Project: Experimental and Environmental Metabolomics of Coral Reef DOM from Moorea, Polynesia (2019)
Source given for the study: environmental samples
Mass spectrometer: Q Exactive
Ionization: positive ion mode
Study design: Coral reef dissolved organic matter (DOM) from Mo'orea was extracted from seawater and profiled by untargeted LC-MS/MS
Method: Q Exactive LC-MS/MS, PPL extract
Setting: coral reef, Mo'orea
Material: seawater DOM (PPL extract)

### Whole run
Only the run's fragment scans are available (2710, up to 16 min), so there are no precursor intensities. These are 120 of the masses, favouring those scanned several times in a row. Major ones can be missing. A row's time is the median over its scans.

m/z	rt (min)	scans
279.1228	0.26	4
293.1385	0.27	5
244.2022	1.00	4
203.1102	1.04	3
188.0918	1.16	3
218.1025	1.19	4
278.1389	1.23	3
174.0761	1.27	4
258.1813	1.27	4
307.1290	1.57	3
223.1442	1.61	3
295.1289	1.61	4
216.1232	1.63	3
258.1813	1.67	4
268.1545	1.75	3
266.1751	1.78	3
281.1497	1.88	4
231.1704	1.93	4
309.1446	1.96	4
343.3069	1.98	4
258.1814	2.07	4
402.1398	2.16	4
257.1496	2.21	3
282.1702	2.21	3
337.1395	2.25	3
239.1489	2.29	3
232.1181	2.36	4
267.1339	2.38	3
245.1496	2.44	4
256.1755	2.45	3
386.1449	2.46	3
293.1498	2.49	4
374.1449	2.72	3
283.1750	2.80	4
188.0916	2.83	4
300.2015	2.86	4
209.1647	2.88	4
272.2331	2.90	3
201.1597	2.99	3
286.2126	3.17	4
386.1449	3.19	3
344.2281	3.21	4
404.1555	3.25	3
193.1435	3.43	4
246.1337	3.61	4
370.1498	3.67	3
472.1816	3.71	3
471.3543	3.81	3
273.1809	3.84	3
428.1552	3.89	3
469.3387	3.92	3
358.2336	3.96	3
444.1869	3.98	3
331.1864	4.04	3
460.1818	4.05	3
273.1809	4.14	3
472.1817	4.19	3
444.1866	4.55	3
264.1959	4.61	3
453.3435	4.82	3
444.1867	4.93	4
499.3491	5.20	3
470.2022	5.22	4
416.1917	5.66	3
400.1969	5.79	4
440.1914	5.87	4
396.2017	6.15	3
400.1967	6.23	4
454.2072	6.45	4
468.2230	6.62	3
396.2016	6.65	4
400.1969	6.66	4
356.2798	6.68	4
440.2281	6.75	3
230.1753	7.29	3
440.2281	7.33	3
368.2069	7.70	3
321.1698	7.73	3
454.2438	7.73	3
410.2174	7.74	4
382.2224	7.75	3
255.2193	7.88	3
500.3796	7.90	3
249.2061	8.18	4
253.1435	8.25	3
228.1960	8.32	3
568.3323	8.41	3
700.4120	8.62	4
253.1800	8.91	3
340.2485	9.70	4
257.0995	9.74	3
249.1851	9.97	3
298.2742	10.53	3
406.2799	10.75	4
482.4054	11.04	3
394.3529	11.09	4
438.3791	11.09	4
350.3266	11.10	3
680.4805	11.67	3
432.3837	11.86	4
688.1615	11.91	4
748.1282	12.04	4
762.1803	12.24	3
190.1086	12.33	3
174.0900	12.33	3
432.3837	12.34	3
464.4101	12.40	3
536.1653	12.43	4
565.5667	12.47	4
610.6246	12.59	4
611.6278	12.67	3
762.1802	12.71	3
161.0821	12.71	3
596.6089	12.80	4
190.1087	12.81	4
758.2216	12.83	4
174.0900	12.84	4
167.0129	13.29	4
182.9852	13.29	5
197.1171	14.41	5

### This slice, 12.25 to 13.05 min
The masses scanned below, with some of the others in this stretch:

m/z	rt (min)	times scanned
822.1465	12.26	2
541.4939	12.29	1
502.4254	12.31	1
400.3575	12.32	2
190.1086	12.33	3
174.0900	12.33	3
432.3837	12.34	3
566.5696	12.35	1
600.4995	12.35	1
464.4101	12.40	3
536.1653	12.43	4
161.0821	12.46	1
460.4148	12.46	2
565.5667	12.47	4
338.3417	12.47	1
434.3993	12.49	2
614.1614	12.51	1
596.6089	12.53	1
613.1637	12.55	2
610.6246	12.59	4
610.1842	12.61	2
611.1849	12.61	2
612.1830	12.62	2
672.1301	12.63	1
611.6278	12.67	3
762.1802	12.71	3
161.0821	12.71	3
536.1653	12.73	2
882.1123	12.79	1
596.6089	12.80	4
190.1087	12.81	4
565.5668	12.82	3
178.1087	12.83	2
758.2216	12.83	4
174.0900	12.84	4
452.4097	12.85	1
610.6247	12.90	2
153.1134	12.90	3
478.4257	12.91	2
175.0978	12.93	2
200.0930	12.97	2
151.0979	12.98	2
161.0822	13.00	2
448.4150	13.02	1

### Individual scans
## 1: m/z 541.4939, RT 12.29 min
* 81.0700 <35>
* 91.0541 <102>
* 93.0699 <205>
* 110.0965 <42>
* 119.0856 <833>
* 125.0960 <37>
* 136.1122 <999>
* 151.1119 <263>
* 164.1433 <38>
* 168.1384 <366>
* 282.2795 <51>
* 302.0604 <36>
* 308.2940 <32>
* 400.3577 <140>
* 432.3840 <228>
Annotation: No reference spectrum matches. Formula candidates: C32H65N2O4+, score 0.68. Under C32H65N2O4+: fragment formulas: 282.2795 C18H36NO+, 168.1384 C10H18NO+, 151.1119 C10H15O+, 136.1122 C9H14N+, 119.0856 C9H11+, 110.0965 C7H12N+, 93.0699 C7H9+, 91.0541 C7H7+.

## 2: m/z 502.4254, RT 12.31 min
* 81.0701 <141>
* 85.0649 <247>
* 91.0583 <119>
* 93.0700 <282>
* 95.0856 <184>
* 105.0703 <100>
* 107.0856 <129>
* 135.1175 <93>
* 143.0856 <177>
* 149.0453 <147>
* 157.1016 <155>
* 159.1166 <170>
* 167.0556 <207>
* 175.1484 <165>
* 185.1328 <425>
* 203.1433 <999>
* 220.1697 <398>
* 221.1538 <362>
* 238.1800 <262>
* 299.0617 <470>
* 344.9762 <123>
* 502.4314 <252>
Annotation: Ion C32H56NO3+, likely [M+H]+ of C32H55NO3; structure open.
Annotated peaks: 81.0701 = C6H9+; 85.0649 = C5H9O+; 93.0700 = C7H9+; 95.0856 = C7H11+; 105.0703 = C8H9+; 107.0856 = C8H11+; 135.1175 = C10H15+; 143.0856 = C11H11+; 157.1016 = C12H13+; 159.1166 = C12H15+; 175.1484 = C13H19+; 185.1328 = C14H17+; 203.1433 = C14H19O+; 220.1697 = C14H22NO+; 221.1538 = C14H21O2+; 238.1800 = C14H24NO2+; 502.4314 = precursor

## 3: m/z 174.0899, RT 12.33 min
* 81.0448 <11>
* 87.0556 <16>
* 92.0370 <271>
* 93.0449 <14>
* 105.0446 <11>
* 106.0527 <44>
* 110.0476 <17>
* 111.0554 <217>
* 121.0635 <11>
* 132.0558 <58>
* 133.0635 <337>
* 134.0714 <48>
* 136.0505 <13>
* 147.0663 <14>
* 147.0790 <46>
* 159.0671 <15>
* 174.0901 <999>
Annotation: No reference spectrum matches. Formula: undetermined. Precursor loses HCN to 147.0790. Small ions: 134.0714 C7H8N3+, 132.0558 C7H6N3+.

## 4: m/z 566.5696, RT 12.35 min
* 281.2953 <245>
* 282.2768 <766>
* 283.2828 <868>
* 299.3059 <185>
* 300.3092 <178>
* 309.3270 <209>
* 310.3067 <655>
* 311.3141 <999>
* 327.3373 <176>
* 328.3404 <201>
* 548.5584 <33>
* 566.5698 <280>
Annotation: Composition C36H73N2O2+; not identified further. The selected precursor is its M+1 isotope peak.

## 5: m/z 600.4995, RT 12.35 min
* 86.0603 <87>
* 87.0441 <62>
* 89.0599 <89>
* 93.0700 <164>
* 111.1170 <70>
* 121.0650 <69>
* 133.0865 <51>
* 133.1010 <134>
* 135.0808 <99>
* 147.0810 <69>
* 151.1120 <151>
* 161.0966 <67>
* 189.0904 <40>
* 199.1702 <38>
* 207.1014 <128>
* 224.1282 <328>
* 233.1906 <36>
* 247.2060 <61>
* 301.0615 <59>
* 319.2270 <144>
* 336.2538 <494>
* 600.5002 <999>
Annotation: Composition C38H66NO4+; not identified further.
Annotated peaks: 86.0603 = C4H8NO+; 87.0441 = C4H7O2+; 93.0700 = C7H9+; 111.1170 = C8H15+; 121.0650 = C8H9O+; 133.1010 = C10H13+; 135.0808 = C9H11O+; 147.0810 = C10H11O+; 151.1120 = C10H15O+; 161.0966 = C11H13O+; 189.0904 = C12H13O2+; 199.1702 = C12H23O2+; 207.1014 = C12H15O3+; 224.1282 = C12H18NO3+; 233.1906 = C16H25O+; 247.2060 = C17H27O+; 319.2270 = C20H31O3+; 336.2538 = C20H34NO3+; 600.5002 = precursor

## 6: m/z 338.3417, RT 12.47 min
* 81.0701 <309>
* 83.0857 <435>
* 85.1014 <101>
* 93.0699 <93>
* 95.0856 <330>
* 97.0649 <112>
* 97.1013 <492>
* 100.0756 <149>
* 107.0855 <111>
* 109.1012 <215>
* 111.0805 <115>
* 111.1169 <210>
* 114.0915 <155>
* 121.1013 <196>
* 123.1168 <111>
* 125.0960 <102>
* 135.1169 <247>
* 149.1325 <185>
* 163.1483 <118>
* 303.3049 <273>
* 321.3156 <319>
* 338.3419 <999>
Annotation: Ion C22H44NO+, likely [M+H]+ of C22H43NO; structure open.
Annotated peaks: 81.0701 = C6H9+; 83.0857 = C6H11+; 85.1014 = C6H13+; 93.0699 = C7H9+; 95.0856 = C7H11+; 97.0649 = C6H9O+; 97.1013 = C7H13+; 100.0756 = C5H10NO+; 107.0855 = C8H11+; 109.1012 = C8H13+; 111.0805 = C7H11O+; 111.1169 = C8H15+; 114.0915 = C6H12NO+; 121.1013 = C9H13+; 123.1168 = C9H15+; 125.0960 = C8H13O+; 135.1169 = C10H15+; 149.1325 = C11H17+; 163.1483 = C12H19+; 303.3049 = C22H39+ (loss of H2O + NH3); 321.3156 = C22H41O+ (loss of NH3); 338.3419 = precursor

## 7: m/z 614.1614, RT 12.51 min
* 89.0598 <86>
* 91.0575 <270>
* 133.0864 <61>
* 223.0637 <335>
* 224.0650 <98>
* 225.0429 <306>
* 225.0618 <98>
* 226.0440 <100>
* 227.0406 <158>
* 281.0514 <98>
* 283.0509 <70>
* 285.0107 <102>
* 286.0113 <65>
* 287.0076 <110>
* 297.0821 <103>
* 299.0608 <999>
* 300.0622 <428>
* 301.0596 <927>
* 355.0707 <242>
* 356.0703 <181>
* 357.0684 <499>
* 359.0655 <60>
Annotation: Likely siloxane background ion.

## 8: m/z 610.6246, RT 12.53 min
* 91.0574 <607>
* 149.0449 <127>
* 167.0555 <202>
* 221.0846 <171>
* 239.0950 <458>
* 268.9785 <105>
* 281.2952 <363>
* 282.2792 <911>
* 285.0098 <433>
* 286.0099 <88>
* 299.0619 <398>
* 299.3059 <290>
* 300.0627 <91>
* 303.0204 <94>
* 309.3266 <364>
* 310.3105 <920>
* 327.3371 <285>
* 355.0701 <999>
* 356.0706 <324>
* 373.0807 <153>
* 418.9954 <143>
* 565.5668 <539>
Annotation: Likely siloxane background ion.

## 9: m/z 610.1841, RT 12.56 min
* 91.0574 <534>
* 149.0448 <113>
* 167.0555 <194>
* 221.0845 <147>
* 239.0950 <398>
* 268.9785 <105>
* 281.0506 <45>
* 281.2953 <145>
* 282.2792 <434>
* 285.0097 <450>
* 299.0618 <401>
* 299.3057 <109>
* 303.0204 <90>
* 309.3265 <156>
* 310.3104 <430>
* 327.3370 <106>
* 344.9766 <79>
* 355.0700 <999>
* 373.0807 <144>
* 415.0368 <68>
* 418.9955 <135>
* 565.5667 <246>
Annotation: Likely siloxane background ion. This scan alone may not settle the call.

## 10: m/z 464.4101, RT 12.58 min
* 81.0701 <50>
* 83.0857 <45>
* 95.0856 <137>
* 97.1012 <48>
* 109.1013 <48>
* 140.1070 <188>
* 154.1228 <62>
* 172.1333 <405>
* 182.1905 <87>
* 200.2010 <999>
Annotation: Ion formula probably C29H54NO3+.
Annotated peaks: 81.0701 = C6H9+; 83.0857 = C6H11+; 95.0856 = C7H11+; 97.1012 = C7H13+; 109.1013 = C8H13+; 140.1070 = C8H14NO+; 154.1228 = C9H16NO+; 172.1333 = C9H18NO2+; 182.1905 = C12H24N+; 200.2010 = C12H26NO+

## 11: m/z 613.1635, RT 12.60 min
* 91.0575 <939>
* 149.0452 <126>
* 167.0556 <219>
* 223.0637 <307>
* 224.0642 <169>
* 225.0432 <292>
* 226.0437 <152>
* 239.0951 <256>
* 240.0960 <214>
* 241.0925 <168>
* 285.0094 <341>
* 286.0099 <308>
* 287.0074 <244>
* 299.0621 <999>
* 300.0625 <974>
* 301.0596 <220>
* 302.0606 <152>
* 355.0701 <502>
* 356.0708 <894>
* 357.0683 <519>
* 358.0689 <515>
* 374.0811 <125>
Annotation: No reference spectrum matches. Formula: undetermined.

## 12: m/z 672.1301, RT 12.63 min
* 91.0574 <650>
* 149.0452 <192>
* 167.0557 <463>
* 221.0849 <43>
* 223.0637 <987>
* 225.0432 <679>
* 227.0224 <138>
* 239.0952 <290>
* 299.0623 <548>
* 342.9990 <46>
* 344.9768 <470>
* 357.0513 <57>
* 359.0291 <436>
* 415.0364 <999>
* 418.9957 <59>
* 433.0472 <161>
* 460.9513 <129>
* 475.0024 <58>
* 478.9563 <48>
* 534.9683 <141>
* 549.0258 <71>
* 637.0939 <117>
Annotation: Likely siloxane background ion.

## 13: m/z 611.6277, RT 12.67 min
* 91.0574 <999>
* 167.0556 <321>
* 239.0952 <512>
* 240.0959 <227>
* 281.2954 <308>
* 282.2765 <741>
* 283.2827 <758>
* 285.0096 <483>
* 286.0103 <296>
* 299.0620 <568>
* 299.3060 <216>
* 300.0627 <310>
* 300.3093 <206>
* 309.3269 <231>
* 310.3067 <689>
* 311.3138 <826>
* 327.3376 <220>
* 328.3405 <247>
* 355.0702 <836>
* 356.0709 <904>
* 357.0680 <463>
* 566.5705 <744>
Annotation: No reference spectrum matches. Formula: undetermined. Precursor loses C2H7N to 566.5705.

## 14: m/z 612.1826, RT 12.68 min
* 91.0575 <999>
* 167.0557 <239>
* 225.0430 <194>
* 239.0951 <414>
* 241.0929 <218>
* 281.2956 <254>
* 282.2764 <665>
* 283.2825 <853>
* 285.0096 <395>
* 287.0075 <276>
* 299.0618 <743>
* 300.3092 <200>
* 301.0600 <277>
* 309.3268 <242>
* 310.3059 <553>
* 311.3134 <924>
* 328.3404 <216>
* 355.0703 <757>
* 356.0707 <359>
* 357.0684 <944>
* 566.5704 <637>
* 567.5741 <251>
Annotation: Likely siloxane background ion. This scan alone may not settle the call.

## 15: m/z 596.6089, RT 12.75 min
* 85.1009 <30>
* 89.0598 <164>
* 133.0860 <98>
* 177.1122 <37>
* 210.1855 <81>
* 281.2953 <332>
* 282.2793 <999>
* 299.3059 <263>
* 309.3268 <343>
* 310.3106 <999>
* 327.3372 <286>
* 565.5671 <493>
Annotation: Ion formula probably C37H78N3O2+.
Chance of each structure for C37H74N2O2 [M+NH4]+: N-[2-(heptadecanoylamino)ethyl]octadecanamide, CCCCCCCCCCCCCCCCCC(=O)NCCNC(=O)CCCCCCCCCCCCCCCC 0.50; other 0.50
Annotated peaks: 210.1855 = C13H24NO+; 281.2953 = C18H37N2+; 282.2793 = C18H36NO+; 299.3059 = C18H39N2O+; 309.3268 = C20H41N2+; 310.3106 = C20H40NO+; 327.3372 = C20H43N2O+; 565.5671 = C36H73N2O2+ (loss of CH5N)

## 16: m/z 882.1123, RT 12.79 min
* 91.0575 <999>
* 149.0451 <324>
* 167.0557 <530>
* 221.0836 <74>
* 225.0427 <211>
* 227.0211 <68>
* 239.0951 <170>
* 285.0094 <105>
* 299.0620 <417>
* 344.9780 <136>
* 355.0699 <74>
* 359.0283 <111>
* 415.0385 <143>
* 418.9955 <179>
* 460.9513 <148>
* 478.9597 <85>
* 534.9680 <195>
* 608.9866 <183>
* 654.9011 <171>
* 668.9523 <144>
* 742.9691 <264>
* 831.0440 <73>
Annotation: Likely siloxane background ion.

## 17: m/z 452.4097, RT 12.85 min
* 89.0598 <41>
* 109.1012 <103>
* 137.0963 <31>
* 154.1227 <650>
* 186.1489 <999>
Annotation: Composition C28H54NO3+; not identified further.
Annotated peaks: 109.1012 = C8H13+; 154.1227 = C9H16NO+; 186.1489 = C10H20NO2+

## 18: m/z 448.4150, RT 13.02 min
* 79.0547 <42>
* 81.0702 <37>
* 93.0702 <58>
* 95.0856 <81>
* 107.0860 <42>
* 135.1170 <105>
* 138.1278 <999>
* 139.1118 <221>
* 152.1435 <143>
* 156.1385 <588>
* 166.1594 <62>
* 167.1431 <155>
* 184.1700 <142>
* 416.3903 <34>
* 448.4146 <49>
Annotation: Ion formula probably C29H54NO2+.
Annotated peaks: 79.0547 = C6H7+; 93.0702 = C7H9+; 95.0856 = C7H11+; 107.0860 = C8H11+; 135.1170 = C10H15+; 138.1278 = C9H16N+; 139.1118 = C9H15O+; 152.1435 = C10H18N+; 156.1385 = C9H18NO+; 166.1594 = C11H20N+; 167.1431 = C11H19O+; 184.1700 = C11H22NO+; 448.4146 = precursor

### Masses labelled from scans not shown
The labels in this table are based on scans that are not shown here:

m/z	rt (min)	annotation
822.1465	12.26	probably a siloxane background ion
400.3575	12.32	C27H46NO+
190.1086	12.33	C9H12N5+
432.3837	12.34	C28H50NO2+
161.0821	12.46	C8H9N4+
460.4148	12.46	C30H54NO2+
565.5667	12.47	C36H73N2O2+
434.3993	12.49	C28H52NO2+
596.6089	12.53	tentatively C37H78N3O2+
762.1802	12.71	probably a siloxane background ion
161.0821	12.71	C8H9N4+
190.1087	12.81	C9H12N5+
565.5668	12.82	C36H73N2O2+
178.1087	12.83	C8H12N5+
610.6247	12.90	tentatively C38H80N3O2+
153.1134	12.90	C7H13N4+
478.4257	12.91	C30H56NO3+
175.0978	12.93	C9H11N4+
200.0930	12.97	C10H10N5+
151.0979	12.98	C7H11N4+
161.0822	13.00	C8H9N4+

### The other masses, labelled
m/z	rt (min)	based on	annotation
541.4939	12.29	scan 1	unknown
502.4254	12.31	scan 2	probably C32H55NO3 [M+H]+
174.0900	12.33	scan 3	unknown
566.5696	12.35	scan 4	perhaps an isotope peak of C36H73N2O2+
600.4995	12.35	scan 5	C38H66NO4+
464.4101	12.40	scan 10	tentatively C29H54NO3+
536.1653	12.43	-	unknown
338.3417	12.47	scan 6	probably C22H43NO [M+H]+
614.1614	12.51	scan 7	probably a siloxane background ion
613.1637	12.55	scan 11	unknown
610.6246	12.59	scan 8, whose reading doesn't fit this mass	unknown
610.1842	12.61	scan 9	probably a siloxane background ion
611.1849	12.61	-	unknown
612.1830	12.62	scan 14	probably a siloxane background ion
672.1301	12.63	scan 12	probably a siloxane background ion
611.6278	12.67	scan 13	unknown
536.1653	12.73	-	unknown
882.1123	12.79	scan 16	probably a siloxane background ion
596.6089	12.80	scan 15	tentatively C37H78N3O2+
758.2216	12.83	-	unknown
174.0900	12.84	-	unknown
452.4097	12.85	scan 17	C28H54NO3+
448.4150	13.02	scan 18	tentatively C29H54NO2+